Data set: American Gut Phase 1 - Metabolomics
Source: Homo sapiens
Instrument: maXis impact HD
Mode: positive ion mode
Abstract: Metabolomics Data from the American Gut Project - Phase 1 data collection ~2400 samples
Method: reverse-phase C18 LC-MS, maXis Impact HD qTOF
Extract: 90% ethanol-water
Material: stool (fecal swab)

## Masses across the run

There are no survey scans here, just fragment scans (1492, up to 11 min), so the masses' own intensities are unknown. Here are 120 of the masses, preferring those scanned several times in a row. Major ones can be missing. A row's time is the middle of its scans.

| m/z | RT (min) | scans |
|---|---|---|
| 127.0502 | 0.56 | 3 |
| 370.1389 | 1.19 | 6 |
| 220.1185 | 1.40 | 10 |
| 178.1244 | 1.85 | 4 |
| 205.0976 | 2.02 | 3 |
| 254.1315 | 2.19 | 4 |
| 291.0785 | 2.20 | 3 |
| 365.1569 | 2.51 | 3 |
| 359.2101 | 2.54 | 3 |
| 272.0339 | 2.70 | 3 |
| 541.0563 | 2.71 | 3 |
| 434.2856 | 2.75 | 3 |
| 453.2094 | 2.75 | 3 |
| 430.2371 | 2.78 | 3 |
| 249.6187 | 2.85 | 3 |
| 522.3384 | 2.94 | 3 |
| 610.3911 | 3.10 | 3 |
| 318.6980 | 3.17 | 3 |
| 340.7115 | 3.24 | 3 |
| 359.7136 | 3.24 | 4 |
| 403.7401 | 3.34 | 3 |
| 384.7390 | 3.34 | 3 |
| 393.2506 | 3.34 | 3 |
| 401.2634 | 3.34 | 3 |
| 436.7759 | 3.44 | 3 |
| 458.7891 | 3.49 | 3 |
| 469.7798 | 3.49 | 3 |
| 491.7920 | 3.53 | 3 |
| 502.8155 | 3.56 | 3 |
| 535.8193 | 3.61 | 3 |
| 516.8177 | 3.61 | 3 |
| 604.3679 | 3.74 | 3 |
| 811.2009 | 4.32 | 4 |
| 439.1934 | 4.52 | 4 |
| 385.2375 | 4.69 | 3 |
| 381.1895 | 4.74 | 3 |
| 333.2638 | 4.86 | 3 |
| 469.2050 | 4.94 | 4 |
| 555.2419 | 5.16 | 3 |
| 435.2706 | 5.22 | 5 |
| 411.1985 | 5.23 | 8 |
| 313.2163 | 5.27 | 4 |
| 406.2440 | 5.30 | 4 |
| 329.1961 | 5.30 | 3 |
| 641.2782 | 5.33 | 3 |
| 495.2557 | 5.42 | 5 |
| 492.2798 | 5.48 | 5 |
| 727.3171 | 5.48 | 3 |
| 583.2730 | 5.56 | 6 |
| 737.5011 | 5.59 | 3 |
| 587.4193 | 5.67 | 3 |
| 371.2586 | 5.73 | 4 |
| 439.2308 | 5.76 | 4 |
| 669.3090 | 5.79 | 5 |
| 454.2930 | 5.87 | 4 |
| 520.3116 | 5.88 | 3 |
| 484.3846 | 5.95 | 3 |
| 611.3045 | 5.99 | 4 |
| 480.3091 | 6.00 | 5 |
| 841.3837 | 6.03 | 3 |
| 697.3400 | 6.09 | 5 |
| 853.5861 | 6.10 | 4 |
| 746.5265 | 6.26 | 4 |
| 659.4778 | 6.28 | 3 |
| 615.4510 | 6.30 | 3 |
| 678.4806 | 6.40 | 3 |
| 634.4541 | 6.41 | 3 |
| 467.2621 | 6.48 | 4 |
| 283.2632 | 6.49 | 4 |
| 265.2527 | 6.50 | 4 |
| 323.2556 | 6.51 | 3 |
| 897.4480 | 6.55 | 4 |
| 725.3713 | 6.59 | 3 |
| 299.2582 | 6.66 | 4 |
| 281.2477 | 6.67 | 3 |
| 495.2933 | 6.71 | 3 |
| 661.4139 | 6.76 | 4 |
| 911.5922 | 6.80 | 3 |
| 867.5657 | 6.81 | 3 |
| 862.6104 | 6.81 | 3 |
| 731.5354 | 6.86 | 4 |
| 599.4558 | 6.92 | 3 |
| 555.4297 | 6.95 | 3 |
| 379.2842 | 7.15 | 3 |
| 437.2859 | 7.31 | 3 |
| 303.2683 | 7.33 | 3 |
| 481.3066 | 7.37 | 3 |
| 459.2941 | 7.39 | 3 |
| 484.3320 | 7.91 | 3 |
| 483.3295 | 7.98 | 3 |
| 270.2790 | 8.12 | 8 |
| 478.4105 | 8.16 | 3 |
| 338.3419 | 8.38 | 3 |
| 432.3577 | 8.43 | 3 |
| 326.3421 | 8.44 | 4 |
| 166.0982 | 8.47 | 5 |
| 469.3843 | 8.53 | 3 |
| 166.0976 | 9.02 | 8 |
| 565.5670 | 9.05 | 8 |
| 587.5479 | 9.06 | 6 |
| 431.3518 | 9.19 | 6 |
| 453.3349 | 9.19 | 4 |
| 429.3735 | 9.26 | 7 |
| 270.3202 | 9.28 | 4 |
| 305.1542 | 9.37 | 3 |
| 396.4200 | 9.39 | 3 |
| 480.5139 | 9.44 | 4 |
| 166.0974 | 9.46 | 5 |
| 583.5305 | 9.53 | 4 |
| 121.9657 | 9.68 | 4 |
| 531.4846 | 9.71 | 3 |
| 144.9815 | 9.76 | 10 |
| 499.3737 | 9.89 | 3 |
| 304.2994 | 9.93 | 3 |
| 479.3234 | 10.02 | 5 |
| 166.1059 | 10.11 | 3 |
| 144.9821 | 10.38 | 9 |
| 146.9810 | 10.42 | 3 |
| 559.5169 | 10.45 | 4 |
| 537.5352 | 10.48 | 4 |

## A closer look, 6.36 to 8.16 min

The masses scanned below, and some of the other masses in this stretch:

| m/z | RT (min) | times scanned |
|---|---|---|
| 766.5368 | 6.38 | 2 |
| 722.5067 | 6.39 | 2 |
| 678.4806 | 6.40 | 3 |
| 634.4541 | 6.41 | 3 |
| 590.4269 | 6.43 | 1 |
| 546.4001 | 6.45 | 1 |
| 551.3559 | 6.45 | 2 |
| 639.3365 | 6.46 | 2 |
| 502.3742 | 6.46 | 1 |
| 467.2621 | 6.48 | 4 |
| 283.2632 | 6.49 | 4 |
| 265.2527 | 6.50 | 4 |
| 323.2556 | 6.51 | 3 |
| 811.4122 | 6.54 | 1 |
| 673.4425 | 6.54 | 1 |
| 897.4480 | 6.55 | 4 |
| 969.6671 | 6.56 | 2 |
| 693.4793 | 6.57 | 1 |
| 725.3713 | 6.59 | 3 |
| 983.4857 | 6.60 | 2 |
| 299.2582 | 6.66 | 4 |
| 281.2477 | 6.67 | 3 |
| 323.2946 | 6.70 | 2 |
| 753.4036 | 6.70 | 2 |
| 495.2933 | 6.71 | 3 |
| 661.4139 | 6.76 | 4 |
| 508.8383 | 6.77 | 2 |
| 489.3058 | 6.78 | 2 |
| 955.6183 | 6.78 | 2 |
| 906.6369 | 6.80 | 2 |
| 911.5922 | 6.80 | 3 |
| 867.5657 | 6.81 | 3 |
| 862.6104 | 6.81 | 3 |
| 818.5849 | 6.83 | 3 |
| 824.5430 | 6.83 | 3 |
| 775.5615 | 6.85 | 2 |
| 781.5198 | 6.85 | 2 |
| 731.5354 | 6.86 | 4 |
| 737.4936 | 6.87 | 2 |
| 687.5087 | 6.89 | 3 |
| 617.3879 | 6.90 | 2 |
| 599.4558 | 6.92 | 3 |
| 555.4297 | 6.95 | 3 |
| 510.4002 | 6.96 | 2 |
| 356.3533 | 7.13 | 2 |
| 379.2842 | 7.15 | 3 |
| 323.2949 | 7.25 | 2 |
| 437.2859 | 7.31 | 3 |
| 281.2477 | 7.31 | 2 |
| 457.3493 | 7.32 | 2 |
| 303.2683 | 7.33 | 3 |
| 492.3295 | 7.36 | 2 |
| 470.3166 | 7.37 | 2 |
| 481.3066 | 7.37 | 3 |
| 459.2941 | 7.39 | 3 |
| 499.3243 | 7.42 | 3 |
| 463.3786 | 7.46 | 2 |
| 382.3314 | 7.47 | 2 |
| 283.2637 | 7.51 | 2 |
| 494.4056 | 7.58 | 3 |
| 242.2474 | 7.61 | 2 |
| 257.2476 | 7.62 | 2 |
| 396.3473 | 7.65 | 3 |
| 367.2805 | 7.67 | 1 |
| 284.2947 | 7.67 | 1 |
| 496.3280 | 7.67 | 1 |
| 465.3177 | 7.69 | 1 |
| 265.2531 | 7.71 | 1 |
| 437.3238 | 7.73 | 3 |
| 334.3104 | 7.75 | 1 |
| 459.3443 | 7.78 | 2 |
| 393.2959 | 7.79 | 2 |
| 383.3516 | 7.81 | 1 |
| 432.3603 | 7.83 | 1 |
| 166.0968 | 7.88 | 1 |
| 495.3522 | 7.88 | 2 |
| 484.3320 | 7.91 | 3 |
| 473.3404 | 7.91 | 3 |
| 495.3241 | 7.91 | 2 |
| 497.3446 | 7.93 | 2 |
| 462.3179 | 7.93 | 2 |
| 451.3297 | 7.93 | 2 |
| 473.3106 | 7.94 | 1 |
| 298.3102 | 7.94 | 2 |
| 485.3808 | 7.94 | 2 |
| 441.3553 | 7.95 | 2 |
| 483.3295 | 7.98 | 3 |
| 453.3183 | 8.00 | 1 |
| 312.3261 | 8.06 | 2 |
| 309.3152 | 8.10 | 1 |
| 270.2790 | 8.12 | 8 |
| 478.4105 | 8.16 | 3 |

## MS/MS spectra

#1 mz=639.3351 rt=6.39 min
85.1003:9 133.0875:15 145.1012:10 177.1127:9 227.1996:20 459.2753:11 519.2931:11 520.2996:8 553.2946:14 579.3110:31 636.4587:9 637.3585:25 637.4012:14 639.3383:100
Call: Tentative composition C31H52NaO12+.

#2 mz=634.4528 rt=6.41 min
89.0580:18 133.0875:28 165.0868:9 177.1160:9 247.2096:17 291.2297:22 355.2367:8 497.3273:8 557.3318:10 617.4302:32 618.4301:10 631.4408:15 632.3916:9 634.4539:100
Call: Ion formula C33H64NO10+; adduct and structure open.

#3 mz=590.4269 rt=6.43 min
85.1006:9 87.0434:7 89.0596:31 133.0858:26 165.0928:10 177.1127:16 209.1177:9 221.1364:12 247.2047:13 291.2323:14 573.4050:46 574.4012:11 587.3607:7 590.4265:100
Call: C31H60NO9+; most likely C31H56O9 as [M+NH4]+. No structure assigned. Estimated probability 0.74.
Ranked candidates for C31H56O9 [M+NH4]+: CCCCCCCCCc1ccc(OCCOCCOCCOCCOCCOCCOCCOCCO)cc1: 19%; CCCCCCC(C)(C)c1ccc(OCCOCCOCCOCCOCCOCCOCCOCCO)cc1: 10%; not listed: 71%
Peaks: 85.1006 C6H13+; 87.0434 C4H7O2+; 209.1177 C12H17O3+; 247.2047 C17H27O+; 291.2323 C19H31O2+; 590.4265 precursor

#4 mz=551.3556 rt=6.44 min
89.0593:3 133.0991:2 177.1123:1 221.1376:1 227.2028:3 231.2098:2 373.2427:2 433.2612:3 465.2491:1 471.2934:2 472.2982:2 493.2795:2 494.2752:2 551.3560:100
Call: Tentative composition C31H51O8+. This scan alone may not settle the call.

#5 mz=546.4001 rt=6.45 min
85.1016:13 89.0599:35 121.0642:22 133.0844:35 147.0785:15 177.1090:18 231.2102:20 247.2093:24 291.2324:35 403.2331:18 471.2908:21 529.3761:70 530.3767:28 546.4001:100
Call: Ion formula C29H56NO8+; adduct and structure open. This scan alone may not settle the call.

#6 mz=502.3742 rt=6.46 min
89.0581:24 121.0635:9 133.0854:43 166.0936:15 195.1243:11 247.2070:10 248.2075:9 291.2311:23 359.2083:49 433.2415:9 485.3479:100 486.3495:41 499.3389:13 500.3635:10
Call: Ion formula C27H52NO7+; adduct and structure open. This scan alone may not settle the call.

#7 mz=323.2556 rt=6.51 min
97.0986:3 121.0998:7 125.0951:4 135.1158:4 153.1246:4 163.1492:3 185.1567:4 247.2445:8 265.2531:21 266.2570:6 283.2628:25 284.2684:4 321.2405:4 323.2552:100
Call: Tentative composition C18H36NaO3+. Estimated probability 0.85.
Peaks: 125.0951 C8H13O+; 135.1158 C10H15+; 153.1246 C8H18NaO+ (loss of C10H18O2); 265.2531 C18H33O+; 283.2628 C18H35O2+ (loss of HNaO); 323.2552 precursor

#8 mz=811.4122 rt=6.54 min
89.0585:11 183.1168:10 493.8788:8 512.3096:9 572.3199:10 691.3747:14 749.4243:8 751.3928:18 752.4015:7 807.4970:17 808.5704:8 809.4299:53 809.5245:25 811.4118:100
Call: Tentative composition C41H63O16+. This scan alone may not settle the call.

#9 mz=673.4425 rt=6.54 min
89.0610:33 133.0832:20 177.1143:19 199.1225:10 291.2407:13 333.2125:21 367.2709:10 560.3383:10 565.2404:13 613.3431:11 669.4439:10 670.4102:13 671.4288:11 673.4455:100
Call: Formula: undetermined. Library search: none.

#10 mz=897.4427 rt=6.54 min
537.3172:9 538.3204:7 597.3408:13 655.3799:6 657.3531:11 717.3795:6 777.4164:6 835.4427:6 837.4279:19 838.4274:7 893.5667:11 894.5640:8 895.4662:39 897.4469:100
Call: Tentative composition C43H70NaO18+. This scan alone may not settle the call.

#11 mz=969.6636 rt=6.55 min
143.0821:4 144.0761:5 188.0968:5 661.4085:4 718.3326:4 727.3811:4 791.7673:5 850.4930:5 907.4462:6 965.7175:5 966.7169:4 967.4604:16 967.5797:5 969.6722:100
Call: Small ions: 144.0761 C5H10N3O2+. Formula: undetermined. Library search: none.

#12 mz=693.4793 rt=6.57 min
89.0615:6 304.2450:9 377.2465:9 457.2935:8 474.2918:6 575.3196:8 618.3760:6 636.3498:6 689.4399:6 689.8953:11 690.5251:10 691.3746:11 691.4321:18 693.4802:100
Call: Tentative composition C36H69O12+. This scan alone may not settle the call.

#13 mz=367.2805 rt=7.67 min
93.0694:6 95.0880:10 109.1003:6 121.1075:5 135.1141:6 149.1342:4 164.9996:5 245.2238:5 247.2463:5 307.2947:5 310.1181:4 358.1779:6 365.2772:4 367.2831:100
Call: Tentative composition C20H40NaO4+. This scan alone may not settle the call.

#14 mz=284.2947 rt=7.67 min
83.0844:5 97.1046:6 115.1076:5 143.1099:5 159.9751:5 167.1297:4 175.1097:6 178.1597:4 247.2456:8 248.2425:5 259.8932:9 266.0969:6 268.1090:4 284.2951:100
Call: Tentative composition C18H38NO+.

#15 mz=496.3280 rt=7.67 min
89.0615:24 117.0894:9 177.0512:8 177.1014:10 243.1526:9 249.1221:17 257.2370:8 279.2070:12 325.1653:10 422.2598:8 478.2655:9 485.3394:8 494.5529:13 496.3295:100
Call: Formula: undetermined. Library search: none.

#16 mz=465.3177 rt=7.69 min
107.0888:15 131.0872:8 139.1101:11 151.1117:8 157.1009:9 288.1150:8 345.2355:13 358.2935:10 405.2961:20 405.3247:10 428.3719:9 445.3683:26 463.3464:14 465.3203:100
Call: Tentative composition C25H46NaO6+. This scan alone may not settle the call.

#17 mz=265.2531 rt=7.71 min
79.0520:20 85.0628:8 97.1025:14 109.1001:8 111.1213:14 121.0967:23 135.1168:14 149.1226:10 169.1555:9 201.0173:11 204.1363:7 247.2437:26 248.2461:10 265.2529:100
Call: Ion formula C18H33O+; adduct and structure open.

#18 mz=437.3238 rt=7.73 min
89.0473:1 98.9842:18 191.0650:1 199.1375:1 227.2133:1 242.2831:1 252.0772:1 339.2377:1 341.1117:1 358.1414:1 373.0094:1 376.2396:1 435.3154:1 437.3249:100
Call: Tentative composition C24H46NaO5+. This ion alone may not settle the call. Estimated probability 0.70.

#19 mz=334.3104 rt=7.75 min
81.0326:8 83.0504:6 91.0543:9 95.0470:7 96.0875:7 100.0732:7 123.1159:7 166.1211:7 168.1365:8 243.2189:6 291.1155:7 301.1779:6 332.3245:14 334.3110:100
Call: Ion formula C22H40NO+; adduct and structure open.

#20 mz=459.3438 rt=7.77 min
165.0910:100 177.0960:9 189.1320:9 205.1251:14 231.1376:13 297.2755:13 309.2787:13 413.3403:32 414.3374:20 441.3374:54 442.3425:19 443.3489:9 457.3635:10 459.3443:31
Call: Tentative composition C29H47O4+. This scan alone may not settle the call. Estimated probability 0.86.
Peaks: 165.0910 C10H13O2+; 231.1376 C15H19O2+; 309.2787 C20H37O2+ (loss of C9H10O2); 413.3403 C28H45O2+ (loss of CH2O2); 441.3374 C29H45O3+ (loss of H2O); 459.3443 precursor

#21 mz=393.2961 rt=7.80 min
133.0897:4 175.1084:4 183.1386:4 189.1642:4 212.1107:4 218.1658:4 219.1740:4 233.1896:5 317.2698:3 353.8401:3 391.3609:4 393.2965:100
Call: Tentative composition C22H42NaO4+. This ion alone may not settle the call.

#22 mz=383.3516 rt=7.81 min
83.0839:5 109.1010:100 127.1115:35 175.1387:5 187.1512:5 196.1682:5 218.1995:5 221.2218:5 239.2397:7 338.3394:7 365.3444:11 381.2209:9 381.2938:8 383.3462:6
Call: Ion formula C24H47O3+; adduct and structure open. This scan alone may not settle the call. Estimated probability 0.95.
Peaks: 109.1010 C8H13+; 127.1115 C8H15O+

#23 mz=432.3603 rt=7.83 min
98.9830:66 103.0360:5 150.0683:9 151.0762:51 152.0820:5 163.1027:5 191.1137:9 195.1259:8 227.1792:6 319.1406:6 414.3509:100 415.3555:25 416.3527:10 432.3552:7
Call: Tentative composition C26H46N3O2+. This scan alone may not settle the call.

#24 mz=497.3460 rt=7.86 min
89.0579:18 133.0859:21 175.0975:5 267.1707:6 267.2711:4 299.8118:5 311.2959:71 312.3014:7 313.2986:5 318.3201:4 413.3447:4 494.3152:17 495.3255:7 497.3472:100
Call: Tentative composition C28H49O7+. This scan alone may not settle the call.

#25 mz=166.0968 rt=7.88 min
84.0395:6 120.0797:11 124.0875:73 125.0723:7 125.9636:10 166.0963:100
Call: C8H12N3O+; most likely C8H11N3O as [M+H]+. No structure assigned. Estimated probability 0.88.
Peaks: 124.0875 C6H10N3+ (loss of C2H2O); 166.0963 precursor

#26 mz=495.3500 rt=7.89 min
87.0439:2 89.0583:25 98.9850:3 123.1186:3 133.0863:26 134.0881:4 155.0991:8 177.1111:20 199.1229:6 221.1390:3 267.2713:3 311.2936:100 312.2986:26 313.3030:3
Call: Tentative composition C32H47O4+. This scan alone may not settle the call. Estimated probability 0.70.
Peaks: 311.2936 C20H39O2+ (loss of C12H8O2)

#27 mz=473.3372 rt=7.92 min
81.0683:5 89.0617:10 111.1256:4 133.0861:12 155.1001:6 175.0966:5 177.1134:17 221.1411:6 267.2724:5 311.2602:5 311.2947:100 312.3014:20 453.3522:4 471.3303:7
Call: Tentatively Phylloquinone, CC(=CCC1=C(C)C(=O)c2ccccc2C1=O)CCCC(C)CCCC(C)CCCC(C)C or a related isomer (C31H46O2, [M+Na]+). This scan alone may not settle the call. Estimated probability 0.51.
Peaks: 311.2947 C20H39O2+ (loss of C11H7Na)

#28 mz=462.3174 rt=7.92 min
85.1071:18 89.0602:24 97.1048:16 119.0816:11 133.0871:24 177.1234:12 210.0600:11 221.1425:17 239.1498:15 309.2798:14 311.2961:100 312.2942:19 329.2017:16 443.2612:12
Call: Small ions: 89.0602 C4H9O2+. Possible markers: 89.0602 (polyethylene glycol unit). Formula: undetermined. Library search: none.

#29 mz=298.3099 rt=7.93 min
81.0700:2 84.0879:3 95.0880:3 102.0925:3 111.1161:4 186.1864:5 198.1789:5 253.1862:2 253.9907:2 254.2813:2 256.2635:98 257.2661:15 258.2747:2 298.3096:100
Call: C19H40NO+; most likely C19H39NO as [M+H]+. No structure assigned. Estimated probability 0.91. Class: Fatty Acyls. This scan alone may not settle the call.
Ranked candidates for C19H39NO [M+H]+: Hexadecanoic acid propylamide, CCCCCCCCCCCCCCCC(=O)NCCC: 20%; N,N-dimethylheptadecanamide, CCCCCCCCCCCCCCCCC(=O)N(C)C: 10%; not listed: 70%
Peaks: 256.2635 C16H34NO+ (loss of C3H6); 298.3096 precursor

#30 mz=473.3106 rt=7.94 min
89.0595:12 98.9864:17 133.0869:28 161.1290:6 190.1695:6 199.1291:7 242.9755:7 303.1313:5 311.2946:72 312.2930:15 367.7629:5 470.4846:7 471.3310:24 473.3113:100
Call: Tentative composition C25H45O8+. This scan alone may not settle the call.

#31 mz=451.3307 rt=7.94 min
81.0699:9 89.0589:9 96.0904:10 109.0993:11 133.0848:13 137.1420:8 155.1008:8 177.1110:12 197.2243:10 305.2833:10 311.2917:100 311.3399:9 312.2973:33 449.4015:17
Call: Small ions: 89.0589 C4H9O2+, 81.0699 C6H9+. Formula: undetermined. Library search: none.

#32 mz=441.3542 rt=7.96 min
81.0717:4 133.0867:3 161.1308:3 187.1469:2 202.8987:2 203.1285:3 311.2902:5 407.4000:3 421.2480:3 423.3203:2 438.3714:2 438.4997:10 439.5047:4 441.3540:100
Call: Tentative composition C26H49O5+. This scan alone may not settle the call.

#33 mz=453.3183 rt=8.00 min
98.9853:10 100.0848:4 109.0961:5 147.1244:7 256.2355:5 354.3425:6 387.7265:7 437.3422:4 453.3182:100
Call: Tentative composition C26H45O6+. This scan alone may not settle the call.

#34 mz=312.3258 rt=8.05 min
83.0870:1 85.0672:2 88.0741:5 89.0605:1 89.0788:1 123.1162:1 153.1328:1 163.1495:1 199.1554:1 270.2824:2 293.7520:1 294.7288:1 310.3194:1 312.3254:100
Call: Ion formula C20H42NO+; adduct and structure open. This scan alone may not settle the call.

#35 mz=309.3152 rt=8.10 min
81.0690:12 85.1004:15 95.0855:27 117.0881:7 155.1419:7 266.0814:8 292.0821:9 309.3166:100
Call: C21H41O+; most likely C21H40O as [M+H]+. No structure assigned. Estimated probability 0.72.
Ranked candidates for C21H40O [M+H]+: 16-methylicos-1-yn-3-ol, C#CC(O)CCCCCCCCCCCCC(C)CCCC: 13%; henicos-6-en-11-one, CCCCCC=CCCCC(=O)CCCCCCCCCC: 6%; henicos-7-en-11-one, CCCCCCC=CCCC(=O)CCCCCCCCCC: 3%; not listed: 78%
Peaks: 81.0690 C6H9+; 85.1004 C6H13+; 95.0855 C7H11+; 155.1419 C10H19O+ (loss of C11H22); 309.3166 precursor

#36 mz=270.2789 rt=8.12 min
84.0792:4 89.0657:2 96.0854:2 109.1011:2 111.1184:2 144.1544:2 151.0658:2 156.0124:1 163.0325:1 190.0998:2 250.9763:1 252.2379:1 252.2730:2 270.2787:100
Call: Ion formula C17H36NO+; adduct and structure open. This scan alone may not settle the call.

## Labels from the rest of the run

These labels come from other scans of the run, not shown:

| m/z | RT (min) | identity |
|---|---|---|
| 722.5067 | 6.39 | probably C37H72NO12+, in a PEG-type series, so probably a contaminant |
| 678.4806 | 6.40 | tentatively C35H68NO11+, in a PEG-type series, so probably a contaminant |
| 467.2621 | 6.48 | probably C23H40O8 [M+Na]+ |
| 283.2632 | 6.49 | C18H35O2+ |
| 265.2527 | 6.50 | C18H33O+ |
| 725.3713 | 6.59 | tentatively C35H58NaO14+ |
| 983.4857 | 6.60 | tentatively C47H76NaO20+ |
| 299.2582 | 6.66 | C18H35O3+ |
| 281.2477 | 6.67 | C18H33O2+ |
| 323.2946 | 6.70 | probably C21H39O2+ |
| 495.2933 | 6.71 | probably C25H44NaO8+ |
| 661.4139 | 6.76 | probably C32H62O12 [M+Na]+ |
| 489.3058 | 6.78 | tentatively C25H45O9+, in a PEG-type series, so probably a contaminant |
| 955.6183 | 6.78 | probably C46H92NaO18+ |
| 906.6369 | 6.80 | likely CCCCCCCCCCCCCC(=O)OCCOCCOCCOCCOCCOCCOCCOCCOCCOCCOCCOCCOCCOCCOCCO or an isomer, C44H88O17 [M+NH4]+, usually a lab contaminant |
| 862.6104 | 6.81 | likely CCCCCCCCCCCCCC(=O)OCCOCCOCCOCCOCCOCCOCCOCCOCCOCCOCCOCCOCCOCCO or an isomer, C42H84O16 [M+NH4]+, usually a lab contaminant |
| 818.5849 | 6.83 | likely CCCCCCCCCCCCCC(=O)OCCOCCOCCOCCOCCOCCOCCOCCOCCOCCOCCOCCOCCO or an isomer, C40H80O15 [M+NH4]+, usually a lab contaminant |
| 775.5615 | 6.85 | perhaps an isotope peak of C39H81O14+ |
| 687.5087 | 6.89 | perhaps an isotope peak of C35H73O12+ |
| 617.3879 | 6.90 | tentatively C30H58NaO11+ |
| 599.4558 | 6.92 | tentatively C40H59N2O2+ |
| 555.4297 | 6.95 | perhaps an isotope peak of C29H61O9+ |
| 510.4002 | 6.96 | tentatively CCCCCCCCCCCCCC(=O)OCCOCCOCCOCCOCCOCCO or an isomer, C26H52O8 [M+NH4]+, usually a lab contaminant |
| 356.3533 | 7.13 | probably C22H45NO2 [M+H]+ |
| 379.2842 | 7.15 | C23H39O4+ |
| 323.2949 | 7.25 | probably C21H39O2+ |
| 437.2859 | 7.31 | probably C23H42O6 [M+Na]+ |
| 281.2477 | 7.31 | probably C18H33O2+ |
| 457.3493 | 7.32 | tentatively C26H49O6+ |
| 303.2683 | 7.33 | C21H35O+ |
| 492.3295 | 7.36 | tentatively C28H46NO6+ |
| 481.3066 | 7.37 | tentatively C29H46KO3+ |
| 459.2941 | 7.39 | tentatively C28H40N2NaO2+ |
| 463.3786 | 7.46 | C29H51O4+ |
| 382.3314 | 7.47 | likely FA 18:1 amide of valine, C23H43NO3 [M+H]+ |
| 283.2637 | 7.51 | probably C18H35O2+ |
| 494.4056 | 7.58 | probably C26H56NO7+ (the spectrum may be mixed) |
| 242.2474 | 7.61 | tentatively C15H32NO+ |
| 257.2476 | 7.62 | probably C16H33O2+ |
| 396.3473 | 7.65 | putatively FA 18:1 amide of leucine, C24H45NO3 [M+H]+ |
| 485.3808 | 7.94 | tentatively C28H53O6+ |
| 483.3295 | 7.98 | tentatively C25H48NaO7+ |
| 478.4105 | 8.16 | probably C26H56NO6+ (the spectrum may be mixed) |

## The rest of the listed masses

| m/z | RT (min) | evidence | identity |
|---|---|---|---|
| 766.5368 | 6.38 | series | probably a PEG-type polymer or detergent, in a series with steps of C2H4O |
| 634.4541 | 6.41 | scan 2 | probably C33H64NO10+, in a PEG-type series, so probably a contaminant |
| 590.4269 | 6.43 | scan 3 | probably C31H56O9 [M+NH4]+, in a PEG-type series, so probably a contaminant |
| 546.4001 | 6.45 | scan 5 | probably C29H56NO8+, in a PEG-type series, so probably a contaminant |
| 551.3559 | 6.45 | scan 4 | tentatively C31H51O8+ |
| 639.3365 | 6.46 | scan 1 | tentatively C31H52NaO12+ |
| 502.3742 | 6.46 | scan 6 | probably C27H52NO7+, in a PEG-type series, so probably a contaminant |
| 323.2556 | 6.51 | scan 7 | tentatively C18H36NaO3+ |
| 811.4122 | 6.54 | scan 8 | tentatively C41H63O16+ |
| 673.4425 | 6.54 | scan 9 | not assigned |
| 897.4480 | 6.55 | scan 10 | tentatively C43H70NaO18+ |
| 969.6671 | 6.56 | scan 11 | not assigned |
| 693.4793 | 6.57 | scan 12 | tentatively C36H69O12+ |
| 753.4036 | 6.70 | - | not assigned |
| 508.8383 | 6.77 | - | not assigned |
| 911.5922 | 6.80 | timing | probably [M+Na]+ of the molecule that gives 906.6369 (C44H88O17), usually a lab contaminant |
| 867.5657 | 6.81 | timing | probably [M+Na]+ of the molecule that gives 862.6104 (C42H84O16), usually a lab contaminant |
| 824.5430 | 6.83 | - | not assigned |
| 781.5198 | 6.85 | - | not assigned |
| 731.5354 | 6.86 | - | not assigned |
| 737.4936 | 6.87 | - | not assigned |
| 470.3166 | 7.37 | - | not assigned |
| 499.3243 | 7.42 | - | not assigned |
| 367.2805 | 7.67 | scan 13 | tentatively C20H40NaO4+ |
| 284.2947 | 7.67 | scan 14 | tentatively C18H38NO+ |
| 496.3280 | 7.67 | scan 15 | not assigned |
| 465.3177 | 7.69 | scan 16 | tentatively C25H46NaO6+ |
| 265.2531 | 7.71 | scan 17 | probably C18H33O+ |
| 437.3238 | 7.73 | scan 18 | tentatively C24H46NaO5+ |
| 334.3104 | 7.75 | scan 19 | probably C22H40NO+ |
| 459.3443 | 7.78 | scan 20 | tentatively C29H47O4+ |
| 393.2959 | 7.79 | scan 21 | tentatively C22H42NaO4+ |
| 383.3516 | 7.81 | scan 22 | probably C24H47O3+ |
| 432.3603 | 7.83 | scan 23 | tentatively C26H46N3O2+ |
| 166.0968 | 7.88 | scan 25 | probably C8H11N3O [M+H]+ |
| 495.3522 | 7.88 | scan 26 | tentatively C32H47O4+ |
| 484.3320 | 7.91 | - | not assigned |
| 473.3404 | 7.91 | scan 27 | tentatively Phylloquinone or an isomer, C31H46O2 [M+Na]+ |
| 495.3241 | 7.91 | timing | probably [M+2Na-H]+ of the molecule that gives 473.3404 (tentatively Phylloquinone or an isomer) |
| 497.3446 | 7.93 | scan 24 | tentatively C28H49O7+ |
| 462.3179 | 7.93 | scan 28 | not assigned |
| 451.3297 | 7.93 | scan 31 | not assigned |
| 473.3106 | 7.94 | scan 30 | tentatively C25H45O8+ |
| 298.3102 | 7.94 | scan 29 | probably C19H39NO [M+H]+ |
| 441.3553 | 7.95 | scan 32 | tentatively C26H49O5+ |
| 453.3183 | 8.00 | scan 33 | tentatively C26H45O6+ |
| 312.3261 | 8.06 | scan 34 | probably C20H42NO+ |
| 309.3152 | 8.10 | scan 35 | probably C21H40O [M+H]+ |
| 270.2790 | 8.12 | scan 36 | probably C17H36NO+ |

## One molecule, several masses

- At 6.80 min, 2 masses probably come from one molecule, likely CCCCCCCCCCCCCC(=O)OCCOCCOCCOCCOCCOCCOCCOCCOCCOCCOCCOCCOCCOCCOCCO or an isomer (C44H88O17), usually a lab contaminant: 906.6369 [M+NH4]+ and 911.5922 [M+Na]+.
- At 6.81 min, 2 masses probably come from one molecule, likely CCCCCCCCCCCCCC(=O)OCCOCCOCCOCCOCCOCCOCCOCCOCCOCCOCCOCCOCCOCCO or an isomer (C42H84O16), usually a lab contaminant: 862.6104 [M+NH4]+ and 867.5657 [M+Na]+.
- At 7.91 min, 2 masses probably come from one molecule, tentatively Phylloquinone or an isomer (C31H46O2): 473.3404 [M+Na]+ and 495.3241 [M+2Na-H]+.